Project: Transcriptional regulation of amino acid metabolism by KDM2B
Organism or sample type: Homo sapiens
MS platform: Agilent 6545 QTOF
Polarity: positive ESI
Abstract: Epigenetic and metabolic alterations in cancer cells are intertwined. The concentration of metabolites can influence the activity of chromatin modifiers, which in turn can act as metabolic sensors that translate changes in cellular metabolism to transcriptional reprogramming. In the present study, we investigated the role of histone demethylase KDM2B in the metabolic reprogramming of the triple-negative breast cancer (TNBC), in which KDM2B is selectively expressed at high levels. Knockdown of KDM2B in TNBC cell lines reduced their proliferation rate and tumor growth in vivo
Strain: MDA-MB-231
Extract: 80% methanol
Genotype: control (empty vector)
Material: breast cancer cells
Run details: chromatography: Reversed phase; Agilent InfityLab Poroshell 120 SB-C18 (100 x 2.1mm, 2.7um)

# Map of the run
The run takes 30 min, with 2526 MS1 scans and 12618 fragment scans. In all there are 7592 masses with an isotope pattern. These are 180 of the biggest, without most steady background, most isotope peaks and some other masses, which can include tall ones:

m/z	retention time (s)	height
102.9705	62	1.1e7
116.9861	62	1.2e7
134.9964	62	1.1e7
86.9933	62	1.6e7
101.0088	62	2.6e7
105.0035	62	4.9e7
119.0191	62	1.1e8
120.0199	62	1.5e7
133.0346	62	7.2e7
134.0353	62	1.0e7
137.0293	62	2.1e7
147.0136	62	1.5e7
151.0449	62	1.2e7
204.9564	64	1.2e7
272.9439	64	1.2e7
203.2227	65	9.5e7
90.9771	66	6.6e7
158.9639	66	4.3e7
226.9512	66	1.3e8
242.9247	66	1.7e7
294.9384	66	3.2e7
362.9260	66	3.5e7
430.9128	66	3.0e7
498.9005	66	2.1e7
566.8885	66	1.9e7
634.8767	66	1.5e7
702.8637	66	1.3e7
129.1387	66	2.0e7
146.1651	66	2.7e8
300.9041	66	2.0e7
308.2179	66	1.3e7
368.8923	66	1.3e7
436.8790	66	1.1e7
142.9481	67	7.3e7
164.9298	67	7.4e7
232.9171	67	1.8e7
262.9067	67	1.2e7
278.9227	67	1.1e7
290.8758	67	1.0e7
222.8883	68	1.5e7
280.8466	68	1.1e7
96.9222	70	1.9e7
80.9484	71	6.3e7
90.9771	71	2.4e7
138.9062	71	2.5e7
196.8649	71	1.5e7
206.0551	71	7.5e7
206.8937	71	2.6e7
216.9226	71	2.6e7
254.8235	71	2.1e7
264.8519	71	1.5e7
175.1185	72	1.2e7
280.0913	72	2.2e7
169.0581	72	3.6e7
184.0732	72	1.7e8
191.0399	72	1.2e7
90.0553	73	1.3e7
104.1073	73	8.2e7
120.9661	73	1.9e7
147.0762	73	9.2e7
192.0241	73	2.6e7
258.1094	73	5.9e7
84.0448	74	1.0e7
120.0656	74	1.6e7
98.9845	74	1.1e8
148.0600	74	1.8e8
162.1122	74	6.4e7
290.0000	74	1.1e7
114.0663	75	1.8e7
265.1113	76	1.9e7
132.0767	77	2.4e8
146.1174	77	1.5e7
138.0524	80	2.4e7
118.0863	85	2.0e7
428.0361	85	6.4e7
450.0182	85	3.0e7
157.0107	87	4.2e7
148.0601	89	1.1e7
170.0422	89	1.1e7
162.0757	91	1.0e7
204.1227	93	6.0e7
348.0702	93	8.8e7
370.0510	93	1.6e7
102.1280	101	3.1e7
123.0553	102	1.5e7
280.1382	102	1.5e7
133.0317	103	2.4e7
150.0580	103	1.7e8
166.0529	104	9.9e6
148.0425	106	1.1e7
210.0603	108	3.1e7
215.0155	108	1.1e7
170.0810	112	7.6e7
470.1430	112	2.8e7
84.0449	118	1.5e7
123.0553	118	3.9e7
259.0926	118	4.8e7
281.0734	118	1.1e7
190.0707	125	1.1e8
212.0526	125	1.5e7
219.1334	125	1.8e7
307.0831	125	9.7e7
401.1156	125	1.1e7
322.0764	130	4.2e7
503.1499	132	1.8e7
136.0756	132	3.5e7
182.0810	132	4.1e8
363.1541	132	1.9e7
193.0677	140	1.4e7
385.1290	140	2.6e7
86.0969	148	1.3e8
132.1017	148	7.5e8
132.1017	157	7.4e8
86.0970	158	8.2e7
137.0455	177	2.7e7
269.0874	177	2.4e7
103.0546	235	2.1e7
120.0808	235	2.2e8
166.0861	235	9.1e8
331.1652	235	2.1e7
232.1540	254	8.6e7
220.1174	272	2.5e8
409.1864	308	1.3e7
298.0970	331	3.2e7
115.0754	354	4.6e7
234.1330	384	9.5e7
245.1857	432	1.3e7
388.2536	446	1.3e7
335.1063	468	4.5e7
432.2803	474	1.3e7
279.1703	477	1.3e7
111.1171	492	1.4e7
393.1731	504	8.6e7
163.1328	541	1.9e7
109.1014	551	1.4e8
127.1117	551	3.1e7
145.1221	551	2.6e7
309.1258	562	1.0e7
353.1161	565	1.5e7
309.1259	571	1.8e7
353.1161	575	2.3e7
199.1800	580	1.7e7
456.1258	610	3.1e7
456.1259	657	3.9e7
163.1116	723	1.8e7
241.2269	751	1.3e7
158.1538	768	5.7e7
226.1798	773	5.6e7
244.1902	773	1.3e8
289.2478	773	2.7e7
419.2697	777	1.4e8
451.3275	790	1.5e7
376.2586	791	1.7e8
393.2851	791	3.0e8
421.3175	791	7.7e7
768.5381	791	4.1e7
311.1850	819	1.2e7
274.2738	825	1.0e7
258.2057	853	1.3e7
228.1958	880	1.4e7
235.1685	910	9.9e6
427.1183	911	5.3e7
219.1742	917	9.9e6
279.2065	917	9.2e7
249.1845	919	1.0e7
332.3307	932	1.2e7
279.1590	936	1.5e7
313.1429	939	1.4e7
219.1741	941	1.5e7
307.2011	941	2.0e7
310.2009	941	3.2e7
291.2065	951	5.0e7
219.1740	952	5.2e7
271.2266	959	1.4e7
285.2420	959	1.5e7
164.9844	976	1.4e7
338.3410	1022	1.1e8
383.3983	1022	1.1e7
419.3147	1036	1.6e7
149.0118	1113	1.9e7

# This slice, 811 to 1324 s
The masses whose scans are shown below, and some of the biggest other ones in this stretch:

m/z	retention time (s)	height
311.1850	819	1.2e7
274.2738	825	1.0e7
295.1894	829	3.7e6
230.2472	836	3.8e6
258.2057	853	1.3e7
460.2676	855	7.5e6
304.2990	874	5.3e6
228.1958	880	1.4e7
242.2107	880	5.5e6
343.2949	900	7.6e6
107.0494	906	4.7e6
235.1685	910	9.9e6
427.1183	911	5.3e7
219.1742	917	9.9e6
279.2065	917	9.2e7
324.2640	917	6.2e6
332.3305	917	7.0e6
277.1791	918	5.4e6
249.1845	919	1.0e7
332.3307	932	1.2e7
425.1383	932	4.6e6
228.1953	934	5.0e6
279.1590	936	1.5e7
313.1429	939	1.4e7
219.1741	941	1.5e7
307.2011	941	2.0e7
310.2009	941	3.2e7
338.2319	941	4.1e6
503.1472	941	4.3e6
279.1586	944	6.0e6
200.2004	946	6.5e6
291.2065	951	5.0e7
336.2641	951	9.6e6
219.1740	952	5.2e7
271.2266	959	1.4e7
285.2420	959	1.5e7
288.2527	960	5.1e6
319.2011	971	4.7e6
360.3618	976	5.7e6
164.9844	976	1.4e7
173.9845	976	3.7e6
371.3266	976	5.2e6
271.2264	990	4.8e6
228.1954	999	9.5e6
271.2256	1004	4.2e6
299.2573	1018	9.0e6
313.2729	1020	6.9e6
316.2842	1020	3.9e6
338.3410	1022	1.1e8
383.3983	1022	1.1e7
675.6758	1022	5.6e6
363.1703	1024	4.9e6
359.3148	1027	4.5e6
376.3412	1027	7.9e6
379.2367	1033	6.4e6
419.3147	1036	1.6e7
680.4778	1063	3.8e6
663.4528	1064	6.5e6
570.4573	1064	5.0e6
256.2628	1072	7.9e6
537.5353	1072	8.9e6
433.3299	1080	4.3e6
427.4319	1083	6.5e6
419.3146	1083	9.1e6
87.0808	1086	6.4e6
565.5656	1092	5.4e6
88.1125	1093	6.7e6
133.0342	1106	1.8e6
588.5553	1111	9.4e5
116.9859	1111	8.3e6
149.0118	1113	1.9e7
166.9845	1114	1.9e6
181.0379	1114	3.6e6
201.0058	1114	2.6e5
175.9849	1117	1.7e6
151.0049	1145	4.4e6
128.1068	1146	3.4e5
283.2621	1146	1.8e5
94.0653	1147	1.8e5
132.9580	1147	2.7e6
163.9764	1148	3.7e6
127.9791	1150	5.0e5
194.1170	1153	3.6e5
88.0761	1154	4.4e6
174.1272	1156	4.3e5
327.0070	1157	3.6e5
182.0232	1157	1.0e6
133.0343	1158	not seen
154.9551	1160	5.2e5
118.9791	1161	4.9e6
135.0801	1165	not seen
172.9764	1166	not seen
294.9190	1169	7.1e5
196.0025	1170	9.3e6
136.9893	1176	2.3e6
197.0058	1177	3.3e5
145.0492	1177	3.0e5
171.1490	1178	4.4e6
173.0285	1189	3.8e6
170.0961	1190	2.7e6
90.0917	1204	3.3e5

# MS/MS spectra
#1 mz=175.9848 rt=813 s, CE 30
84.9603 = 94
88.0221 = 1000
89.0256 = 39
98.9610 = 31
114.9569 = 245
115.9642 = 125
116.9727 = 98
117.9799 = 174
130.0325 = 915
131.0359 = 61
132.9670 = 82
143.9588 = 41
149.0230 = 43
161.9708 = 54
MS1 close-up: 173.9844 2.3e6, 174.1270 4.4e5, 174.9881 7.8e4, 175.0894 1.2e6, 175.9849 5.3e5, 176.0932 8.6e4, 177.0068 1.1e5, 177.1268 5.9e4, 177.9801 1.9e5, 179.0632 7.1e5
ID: Reads as inorganic or metal-containing ion. A better scan would help confirm this.

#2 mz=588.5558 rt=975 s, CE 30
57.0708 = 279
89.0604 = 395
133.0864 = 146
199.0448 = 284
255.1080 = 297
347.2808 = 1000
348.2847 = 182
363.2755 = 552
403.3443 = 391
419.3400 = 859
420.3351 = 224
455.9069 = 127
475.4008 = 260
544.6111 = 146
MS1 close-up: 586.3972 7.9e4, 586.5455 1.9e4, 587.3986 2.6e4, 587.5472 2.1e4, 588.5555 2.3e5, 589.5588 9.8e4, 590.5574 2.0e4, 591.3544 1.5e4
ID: Tentative composition C35H74NO5+. This spectrum alone may not be enough to confirm it.

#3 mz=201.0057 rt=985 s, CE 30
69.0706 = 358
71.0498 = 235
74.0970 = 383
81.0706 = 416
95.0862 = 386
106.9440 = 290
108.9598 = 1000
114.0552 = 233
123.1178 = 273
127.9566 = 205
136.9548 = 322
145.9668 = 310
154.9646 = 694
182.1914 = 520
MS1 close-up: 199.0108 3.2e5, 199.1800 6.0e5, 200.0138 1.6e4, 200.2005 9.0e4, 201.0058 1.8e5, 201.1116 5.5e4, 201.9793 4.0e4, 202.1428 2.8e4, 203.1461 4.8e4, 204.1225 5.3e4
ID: Reads as metal adduct ion.

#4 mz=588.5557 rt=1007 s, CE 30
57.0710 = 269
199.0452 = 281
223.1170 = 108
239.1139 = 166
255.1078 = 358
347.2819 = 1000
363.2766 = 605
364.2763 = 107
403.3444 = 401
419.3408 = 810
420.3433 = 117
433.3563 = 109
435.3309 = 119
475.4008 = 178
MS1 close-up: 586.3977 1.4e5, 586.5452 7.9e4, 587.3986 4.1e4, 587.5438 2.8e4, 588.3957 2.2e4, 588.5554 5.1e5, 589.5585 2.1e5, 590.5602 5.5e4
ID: Formula: undetermined. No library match.

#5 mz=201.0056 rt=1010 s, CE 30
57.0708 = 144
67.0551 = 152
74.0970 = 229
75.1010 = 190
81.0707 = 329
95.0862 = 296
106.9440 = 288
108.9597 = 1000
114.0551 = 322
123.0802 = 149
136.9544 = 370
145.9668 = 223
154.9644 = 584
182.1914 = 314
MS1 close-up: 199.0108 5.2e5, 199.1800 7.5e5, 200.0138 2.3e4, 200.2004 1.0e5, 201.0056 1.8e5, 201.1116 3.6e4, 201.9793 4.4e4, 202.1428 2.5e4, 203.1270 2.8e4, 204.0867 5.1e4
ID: Reads as metal adduct ion.

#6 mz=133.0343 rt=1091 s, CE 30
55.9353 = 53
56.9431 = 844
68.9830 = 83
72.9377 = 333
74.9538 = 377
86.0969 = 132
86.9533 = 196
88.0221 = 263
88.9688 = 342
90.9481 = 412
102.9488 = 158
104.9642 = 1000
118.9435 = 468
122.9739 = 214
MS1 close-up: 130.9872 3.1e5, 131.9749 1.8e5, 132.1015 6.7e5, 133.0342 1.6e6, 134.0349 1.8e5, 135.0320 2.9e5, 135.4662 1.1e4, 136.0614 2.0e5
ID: Reads as inorganic or metal-containing ion.

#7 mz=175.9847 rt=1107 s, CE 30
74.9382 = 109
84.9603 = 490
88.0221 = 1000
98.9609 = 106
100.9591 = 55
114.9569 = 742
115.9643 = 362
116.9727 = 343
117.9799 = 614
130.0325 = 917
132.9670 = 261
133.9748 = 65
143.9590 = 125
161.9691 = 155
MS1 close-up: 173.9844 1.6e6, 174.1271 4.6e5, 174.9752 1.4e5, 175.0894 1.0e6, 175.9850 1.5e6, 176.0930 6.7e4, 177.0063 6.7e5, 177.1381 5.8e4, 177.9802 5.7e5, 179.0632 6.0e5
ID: Reads as inorganic or metal-containing ion. A better scan would help confirm this.

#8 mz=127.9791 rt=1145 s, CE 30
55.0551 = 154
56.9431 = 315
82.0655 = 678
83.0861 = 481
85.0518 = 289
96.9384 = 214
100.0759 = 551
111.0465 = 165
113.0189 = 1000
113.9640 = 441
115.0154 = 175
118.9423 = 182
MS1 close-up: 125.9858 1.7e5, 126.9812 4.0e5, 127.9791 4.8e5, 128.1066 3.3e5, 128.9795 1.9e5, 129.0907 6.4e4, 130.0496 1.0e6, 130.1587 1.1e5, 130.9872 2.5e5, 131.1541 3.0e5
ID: Reads as inorganic or metal-containing ion. A better scan would help confirm this.

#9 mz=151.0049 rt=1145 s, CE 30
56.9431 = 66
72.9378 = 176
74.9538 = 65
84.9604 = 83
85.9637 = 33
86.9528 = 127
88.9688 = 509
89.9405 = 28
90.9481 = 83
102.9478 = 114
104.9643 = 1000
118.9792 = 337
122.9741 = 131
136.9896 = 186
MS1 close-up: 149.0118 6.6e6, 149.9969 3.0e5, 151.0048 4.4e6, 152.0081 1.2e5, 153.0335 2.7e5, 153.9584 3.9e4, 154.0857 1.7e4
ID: Reads as inorganic or metal-containing ion.

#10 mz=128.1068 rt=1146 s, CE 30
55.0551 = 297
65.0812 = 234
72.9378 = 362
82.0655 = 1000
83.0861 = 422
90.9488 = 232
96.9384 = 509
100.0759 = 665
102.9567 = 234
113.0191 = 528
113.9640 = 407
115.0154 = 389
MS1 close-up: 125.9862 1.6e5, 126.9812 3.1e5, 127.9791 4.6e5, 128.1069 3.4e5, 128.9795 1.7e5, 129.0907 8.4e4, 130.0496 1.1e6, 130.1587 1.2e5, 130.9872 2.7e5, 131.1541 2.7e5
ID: The ion is C7H14NO+. The spectrum may be mixed.

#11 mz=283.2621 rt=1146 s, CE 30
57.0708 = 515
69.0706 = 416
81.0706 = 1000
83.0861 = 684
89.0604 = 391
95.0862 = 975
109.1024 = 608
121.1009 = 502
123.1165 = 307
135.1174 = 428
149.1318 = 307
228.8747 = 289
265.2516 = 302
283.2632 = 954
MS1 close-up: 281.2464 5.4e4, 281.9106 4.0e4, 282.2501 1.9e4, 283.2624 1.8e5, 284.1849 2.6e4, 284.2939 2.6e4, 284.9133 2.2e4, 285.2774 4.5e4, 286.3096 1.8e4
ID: Likely formula C18H34O2 ([M+H]+, ion C18H35O2+).
Peak assignments:
  m/z 57.0708 C4H9+
  m/z 69.0706 C5H9+
  m/z 81.0706 C6H9+
  m/z 83.0861 C6H11+
  m/z 95.0862 C7H11+
  m/z 109.1024 C8H13+
  m/z 121.1009 C9H13+
  m/z 123.1165 C9H15+
  m/z 135.1174 C10H15+
  m/z 283.2632 C18H35O2+ (precursor)

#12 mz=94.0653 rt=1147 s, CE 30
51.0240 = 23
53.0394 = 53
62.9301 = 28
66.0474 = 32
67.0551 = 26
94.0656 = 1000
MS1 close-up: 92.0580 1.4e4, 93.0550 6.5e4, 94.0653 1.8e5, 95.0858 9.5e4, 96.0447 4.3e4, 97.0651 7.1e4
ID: Tentative composition C6H8N+. A better scan would help confirm this.
Peak assignments:
  m/z 51.0240 C4H3+ loss of C2H5N
  m/z 53.0394 C4H5+ loss of C2H3N
  m/z 67.0551 C5H7+ loss of HCN
  m/z 94.0656 C6H8N+ (precursor)

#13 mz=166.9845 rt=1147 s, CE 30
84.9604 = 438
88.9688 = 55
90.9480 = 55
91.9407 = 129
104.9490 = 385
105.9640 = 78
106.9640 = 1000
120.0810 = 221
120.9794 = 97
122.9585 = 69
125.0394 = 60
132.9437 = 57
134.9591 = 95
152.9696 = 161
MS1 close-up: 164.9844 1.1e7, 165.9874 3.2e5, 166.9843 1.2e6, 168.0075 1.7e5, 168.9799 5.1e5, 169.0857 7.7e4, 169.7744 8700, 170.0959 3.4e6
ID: Reads as inorganic or metal-containing ion.

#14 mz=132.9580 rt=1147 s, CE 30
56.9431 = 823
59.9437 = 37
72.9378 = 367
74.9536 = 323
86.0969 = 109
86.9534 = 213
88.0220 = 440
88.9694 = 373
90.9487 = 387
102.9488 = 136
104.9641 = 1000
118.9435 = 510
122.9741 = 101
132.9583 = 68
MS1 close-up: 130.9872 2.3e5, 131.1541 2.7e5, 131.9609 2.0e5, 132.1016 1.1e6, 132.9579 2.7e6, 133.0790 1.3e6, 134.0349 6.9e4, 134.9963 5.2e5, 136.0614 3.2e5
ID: Reads as inorganic or metal-containing ion.

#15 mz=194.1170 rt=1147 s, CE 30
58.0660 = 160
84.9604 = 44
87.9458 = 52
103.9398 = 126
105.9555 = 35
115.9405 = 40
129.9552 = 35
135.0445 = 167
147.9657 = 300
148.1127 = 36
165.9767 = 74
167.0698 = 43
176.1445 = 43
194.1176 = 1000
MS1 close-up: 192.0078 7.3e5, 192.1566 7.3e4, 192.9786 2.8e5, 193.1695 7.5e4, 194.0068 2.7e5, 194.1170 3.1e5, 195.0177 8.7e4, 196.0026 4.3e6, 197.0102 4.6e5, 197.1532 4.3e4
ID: Likely formula C11H15NO2 ([M+H]+, ion C11H16NO2+).

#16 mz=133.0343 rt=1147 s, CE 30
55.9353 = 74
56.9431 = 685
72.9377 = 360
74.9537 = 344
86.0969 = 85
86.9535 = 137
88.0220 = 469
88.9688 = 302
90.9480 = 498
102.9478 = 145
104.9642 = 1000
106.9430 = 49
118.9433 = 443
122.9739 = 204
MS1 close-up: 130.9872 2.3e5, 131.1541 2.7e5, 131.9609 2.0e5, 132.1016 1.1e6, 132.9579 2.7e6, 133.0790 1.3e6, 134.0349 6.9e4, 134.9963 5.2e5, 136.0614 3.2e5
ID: Reads as inorganic or metal-containing ion.

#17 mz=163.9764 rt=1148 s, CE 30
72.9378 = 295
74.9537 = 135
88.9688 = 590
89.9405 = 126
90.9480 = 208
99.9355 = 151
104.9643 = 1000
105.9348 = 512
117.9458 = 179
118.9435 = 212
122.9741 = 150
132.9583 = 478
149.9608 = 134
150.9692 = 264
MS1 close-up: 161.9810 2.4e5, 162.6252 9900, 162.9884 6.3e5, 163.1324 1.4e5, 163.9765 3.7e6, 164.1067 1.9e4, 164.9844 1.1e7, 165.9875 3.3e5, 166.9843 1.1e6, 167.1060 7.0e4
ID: Reads as inorganic or metal-containing ion.

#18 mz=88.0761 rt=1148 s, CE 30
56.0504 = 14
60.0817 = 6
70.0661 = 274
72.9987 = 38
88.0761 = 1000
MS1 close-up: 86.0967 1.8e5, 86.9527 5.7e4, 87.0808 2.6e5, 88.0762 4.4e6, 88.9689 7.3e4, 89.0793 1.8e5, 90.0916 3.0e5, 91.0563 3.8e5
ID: The ion is C4H10NO+.
Ranked candidates:
  Diethanolamine, OCCNCCO as [M+H-H2O]+: 0.28
  1,2-dimethylaziridin-2-ol, CN1CC1(C)O as [M+H]+: 0.05
  2-(1-Aziridinyl)ethanol, OCCN1CC1 as [M+H]+: 0.04
  none of these: 0.63
Peak assignments:
  m/z 56.0504 C3H6N+ loss of CH4O
  m/z 70.0661 C4H8N+ loss of H2O
  m/z 88.0761 C4H10NO+ (precursor)

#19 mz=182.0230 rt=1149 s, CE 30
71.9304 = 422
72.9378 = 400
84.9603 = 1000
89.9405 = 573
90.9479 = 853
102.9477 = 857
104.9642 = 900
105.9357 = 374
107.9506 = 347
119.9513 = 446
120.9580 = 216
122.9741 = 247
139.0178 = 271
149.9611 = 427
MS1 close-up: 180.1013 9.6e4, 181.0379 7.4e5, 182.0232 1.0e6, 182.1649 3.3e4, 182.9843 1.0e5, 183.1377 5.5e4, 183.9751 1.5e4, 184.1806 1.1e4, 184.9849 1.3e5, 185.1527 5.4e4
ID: Reads as inorganic or metal-containing ion.

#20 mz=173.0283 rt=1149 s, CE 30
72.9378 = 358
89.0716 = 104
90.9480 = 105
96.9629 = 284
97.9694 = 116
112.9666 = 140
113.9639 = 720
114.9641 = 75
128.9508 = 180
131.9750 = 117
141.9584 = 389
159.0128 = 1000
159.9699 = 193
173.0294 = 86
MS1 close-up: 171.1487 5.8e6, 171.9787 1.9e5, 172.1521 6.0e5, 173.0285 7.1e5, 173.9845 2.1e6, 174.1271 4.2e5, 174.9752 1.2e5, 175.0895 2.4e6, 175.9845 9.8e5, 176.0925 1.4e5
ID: Reads as inorganic or metal-containing ion.

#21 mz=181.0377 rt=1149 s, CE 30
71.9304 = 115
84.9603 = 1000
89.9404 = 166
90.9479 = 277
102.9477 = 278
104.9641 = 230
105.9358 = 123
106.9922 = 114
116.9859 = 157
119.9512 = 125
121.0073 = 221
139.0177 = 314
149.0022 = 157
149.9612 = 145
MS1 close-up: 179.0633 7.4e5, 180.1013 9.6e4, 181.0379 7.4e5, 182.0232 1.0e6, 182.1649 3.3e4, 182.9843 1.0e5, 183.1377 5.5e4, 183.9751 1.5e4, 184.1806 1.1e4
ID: Reads as inorganic or metal-containing ion.

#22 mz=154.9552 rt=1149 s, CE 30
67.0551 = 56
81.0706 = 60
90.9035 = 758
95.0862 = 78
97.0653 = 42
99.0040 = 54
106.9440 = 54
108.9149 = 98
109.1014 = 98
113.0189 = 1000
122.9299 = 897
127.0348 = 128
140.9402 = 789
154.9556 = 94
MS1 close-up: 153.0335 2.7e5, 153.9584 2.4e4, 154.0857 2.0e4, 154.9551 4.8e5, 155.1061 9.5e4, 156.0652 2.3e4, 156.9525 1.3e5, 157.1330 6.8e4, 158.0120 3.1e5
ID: Mass differences fit CH4O to 122.9299. Formula: undetermined. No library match.

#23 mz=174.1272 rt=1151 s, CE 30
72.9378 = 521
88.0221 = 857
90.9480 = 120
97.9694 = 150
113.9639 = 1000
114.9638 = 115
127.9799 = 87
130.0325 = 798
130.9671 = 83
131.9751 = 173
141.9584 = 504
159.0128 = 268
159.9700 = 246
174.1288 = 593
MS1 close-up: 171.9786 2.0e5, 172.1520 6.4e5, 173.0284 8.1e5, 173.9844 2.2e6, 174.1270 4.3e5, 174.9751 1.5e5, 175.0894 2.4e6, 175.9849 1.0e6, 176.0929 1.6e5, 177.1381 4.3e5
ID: Tentative composition C12H16N+. Possibly formed in the source. Some main peaks are unassigned, so the spectrum may be mixed. The spectrum may be mixed.

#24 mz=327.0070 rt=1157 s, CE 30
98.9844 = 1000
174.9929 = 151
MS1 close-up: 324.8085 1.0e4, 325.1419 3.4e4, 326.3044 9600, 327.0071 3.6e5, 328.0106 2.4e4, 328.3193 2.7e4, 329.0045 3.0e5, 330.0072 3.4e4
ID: Tentatively Tris(1-chloro-2-propyl)phosphate, CC(CCl)OP(=O)(OC(C)CCl)OC(C)CCl or a related isomer (C9H18Cl3O4P, [M+H]+). Class: Organic phosphoric acids and derivatives.
Ranked candidates for C9H18Cl3O4P [M+H]+:
  Tris(1-chloro-2-propyl)phosphate, CC(CCl)OP(=O)(OC(C)CCl)OC(C)CCl: 0.40
  none of these: 0.60

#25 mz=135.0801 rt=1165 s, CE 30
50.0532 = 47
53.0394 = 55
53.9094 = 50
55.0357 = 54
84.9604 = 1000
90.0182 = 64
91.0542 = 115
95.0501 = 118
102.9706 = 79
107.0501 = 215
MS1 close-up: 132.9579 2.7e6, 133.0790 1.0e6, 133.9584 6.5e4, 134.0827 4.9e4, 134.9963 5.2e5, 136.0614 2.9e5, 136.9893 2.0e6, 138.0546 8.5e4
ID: The ion is C9H11O+. Some main peaks are unassigned, so the spectrum may be mixed.

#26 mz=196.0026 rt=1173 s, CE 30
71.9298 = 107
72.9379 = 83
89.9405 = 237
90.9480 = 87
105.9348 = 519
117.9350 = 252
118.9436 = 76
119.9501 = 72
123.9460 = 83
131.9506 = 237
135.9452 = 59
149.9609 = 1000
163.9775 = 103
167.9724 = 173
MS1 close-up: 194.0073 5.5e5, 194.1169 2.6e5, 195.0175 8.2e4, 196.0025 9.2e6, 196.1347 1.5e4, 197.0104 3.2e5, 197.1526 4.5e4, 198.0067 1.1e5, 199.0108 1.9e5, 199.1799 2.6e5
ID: Reads as inorganic or metal-containing ion.

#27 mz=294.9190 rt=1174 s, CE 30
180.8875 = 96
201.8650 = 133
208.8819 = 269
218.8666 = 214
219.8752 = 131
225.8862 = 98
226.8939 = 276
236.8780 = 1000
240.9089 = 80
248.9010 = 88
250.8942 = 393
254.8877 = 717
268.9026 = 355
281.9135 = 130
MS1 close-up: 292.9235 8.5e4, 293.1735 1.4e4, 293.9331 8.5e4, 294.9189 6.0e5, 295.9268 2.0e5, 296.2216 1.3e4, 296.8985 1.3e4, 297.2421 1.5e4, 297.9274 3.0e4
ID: Reads as inorganic or metal-containing ion.

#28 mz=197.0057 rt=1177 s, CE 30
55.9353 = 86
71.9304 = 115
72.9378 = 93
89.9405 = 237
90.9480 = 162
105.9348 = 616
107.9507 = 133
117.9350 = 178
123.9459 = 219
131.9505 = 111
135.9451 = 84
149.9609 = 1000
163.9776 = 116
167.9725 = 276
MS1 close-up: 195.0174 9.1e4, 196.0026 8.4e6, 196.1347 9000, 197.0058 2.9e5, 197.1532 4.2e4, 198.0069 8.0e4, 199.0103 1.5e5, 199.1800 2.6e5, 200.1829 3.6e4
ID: Reads as inorganic or metal-containing ion.

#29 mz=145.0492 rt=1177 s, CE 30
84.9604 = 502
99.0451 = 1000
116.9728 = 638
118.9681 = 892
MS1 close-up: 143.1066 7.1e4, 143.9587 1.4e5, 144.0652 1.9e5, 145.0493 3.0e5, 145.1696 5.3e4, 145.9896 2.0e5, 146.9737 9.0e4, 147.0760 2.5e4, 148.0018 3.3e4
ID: The ion is C6H9O4+. Some main peaks are unassigned, so the spectrum may be mixed.

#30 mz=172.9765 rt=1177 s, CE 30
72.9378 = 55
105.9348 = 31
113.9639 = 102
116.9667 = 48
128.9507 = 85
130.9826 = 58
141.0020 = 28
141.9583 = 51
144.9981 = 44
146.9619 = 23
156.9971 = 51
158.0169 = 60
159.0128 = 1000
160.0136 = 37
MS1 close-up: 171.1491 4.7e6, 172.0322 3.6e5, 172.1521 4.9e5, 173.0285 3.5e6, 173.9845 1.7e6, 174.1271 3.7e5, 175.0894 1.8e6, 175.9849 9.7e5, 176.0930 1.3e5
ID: Reads as inorganic or metal-containing ion.

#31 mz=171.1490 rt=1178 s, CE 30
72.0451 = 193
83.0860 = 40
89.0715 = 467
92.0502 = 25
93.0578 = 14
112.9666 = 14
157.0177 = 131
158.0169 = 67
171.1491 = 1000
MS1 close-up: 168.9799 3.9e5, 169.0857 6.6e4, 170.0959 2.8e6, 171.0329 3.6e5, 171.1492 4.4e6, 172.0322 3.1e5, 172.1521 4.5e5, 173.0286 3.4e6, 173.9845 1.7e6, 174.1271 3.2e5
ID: Tentatively 3-Cyclohexyl-1,1-dimethylurea, CN(C)C(=O)NC1CCCCC1 (C9H18N2O, [M+H]+).
Ranked candidates for C9H18N2O [M+H]+:
  3-Cyclohexyl-1,1-dimethylurea, CN(C)C(=O)NC1CCCCC1: 0.64
  none of these: 0.36
Peak assignments:
  m/z 72.0451 C3H6NO+ loss of C6H13N
  m/z 83.0860 C6H11+ loss of C3H8N2O
  m/z 89.0715 C3H9N2O+ loss of C6H10
  m/z 92.0502 C6H6N+
  m/z 171.1491 C9H19N2O+ (precursor)

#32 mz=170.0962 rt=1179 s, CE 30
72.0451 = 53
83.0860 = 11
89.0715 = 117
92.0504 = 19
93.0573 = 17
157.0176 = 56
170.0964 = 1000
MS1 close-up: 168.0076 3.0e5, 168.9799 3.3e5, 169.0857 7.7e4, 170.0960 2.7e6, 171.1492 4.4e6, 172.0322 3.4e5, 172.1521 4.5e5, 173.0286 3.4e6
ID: The ion is C12H12N+.

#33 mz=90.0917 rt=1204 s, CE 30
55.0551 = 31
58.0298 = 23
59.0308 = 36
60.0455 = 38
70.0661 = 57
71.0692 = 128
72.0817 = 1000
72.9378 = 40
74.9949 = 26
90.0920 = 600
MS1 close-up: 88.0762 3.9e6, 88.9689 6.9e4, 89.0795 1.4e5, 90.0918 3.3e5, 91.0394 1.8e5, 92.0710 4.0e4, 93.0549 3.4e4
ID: Likely formula C4H11NO ([M+H]+, ion C4H12NO+).
Ranked candidates for C4H11NO [M+H]+:
  Dimethylethanolamine, CN(C)CCO: 0.34
  2-(ethylamino)ethanol, CCNCCO: 0.04
  none of these: 0.62
Peak assignments:
  m/z 72.0817 C4H10N+ loss of H2O
  m/z 90.0920 C4H12NO+ (precursor)

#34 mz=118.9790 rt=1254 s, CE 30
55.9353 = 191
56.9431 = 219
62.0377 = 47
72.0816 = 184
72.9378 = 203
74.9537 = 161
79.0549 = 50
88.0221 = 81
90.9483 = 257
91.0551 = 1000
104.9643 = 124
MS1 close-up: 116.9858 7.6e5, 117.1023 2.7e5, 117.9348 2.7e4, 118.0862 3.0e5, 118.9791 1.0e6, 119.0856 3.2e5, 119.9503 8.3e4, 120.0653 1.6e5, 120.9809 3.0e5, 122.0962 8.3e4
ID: Reads as inorganic or metal-containing ion.

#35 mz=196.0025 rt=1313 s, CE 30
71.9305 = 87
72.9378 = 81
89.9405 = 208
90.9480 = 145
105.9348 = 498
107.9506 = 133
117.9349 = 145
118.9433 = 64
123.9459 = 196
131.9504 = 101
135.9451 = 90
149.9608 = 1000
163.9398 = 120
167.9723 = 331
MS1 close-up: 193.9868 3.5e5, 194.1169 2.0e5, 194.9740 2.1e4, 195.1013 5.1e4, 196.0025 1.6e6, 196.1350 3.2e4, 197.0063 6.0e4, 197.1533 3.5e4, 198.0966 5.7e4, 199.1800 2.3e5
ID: Reads as inorganic or metal-containing ion.

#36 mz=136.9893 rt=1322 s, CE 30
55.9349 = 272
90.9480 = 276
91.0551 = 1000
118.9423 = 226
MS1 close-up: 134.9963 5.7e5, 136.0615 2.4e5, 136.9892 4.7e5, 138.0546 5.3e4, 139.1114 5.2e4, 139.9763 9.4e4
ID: Reads as inorganic or metal-containing ion.

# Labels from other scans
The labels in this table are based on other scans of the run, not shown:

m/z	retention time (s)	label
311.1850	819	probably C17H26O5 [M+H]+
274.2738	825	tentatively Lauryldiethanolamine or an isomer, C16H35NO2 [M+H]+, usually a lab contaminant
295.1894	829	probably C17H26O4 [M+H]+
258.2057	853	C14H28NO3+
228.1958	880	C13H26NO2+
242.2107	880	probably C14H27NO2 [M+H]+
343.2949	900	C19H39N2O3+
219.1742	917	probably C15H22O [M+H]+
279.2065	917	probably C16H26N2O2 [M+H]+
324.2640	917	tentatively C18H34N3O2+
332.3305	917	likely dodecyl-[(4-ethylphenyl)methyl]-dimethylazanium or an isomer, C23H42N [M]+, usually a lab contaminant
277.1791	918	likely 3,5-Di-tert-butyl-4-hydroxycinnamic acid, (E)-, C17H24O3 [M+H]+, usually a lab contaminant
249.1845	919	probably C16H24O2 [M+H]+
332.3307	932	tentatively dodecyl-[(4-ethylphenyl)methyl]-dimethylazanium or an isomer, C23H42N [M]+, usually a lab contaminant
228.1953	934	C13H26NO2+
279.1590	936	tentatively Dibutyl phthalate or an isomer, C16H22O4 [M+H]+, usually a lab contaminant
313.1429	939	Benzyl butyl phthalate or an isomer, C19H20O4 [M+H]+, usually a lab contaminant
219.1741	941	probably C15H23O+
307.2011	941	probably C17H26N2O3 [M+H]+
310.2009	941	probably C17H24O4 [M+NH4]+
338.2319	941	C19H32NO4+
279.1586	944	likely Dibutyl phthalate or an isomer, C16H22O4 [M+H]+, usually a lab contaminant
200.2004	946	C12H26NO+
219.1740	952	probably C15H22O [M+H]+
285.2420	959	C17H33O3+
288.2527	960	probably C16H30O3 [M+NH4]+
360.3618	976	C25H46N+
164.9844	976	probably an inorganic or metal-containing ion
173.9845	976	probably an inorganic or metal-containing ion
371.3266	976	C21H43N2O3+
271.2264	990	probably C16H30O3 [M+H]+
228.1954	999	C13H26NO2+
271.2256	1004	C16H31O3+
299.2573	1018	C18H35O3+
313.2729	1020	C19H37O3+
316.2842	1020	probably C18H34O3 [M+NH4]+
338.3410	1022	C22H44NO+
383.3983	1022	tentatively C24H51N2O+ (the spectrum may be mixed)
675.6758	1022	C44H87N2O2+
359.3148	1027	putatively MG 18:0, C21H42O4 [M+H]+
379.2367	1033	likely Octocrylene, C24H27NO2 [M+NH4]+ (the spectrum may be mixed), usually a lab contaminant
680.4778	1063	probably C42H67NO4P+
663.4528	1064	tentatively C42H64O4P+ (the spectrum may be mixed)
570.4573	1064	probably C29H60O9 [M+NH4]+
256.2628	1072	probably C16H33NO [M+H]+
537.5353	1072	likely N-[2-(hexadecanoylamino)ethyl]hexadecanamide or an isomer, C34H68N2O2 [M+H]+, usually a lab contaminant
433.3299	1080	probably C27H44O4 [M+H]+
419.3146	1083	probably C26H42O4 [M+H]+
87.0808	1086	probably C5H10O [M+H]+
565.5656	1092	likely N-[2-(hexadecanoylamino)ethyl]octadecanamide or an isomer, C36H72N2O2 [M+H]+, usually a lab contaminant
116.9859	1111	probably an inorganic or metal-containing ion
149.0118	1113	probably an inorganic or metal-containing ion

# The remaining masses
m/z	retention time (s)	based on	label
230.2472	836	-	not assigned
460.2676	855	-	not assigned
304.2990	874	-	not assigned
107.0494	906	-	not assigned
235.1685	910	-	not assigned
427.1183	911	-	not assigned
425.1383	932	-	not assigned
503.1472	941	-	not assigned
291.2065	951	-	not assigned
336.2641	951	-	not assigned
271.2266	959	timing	probably [M+H]+ of the molecule that gives 288.2527 (C16H30O3)
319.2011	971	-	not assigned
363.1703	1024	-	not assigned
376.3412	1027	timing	probably [M+NH4]+ of the molecule that gives 359.3148 (putatively MG 18:0)
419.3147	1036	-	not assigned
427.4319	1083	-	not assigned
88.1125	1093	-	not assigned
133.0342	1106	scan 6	probably an inorganic or metal-containing ion
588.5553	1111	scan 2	tentatively C35H74NO5+
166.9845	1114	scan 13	probably an inorganic or metal-containing ion
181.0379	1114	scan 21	probably an inorganic or metal-containing ion
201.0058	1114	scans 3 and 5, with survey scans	probably an isotope peak of 199.0107
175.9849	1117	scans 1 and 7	probably an inorganic or metal-containing ion
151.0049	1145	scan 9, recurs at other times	probably an inorganic or metal-containing ion (perhaps background, or a peak's tail)
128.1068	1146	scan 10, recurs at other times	probably C7H14NO+ (the spectrum may be mixed) (perhaps background, or a peak's tail)
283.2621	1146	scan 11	probably C18H34O2 [M+H]+
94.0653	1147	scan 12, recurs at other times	tentatively C6H8N+ (perhaps background, or a peak's tail)
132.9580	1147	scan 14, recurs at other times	probably an inorganic or metal-containing ion (perhaps background, or a peak's tail)
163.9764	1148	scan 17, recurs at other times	probably an inorganic or metal-containing ion (perhaps background, or a peak's tail)
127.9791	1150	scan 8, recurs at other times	probably an inorganic or metal-containing ion (perhaps background, or a peak's tail)
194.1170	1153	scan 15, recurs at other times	probably C11H15NO2 [M+H]+ (perhaps background, or a peak's tail)
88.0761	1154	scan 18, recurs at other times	C4H10NO+ (perhaps background, or a peak's tail)
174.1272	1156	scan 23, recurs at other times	tentatively C12H16N+ (the spectrum may be mixed) (perhaps background, or a peak's tail)
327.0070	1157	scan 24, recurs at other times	tentatively Tris(1-chloro-2-propyl)phosphate or an isomer, C9H18Cl3O4P [M+H]+, usually a lab contaminant (perhaps background, or a peak's tail)
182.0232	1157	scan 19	probably an inorganic or metal-containing ion
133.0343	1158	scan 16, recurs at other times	probably an inorganic or metal-containing ion (not in the survey scan, so doubtful) (perhaps background, or a peak's tail)
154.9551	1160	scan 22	not assigned
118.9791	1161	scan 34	probably an inorganic or metal-containing ion
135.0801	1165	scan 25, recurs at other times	probably C9H11O+ (the spectrum may be mixed) (not in the survey scan, so doubtful) (perhaps background, or a peak's tail)
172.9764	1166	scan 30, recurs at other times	probably an inorganic or metal-containing ion (not in the survey scan, so doubtful) (perhaps background, or a peak's tail)
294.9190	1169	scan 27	probably an inorganic or metal-containing ion
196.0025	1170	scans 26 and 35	probably an inorganic or metal-containing ion
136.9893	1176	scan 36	probably an inorganic or metal-containing ion
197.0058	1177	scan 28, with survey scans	probably an isotope peak of 196.0025
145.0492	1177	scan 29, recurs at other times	probably C6H9O4+ (the spectrum may be mixed) (perhaps background, or a peak's tail)
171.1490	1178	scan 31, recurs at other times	tentatively 3-Cyclohexyl-1,1-dimethylurea, C9H18N2O [M+H]+ (perhaps background, or a peak's tail)
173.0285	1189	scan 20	probably an inorganic or metal-containing ion
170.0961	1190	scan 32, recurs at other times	probably C12H12N+ (perhaps background, or a peak's tail)
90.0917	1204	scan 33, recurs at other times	probably C4H11NO [M+H]+ (perhaps background, or a peak's tail)

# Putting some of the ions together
- At 960 s, 2 masses probably come from one molecule, C16H30O3: 288.2527 [M+NH4]+ and 271.2266 [M+H]+.
- At 1027 s, 2 masses probably come from one molecule, putatively MG 18:0 (C21H42O4): 359.3148 [M+H]+ and 376.3412 [M+NH4]+.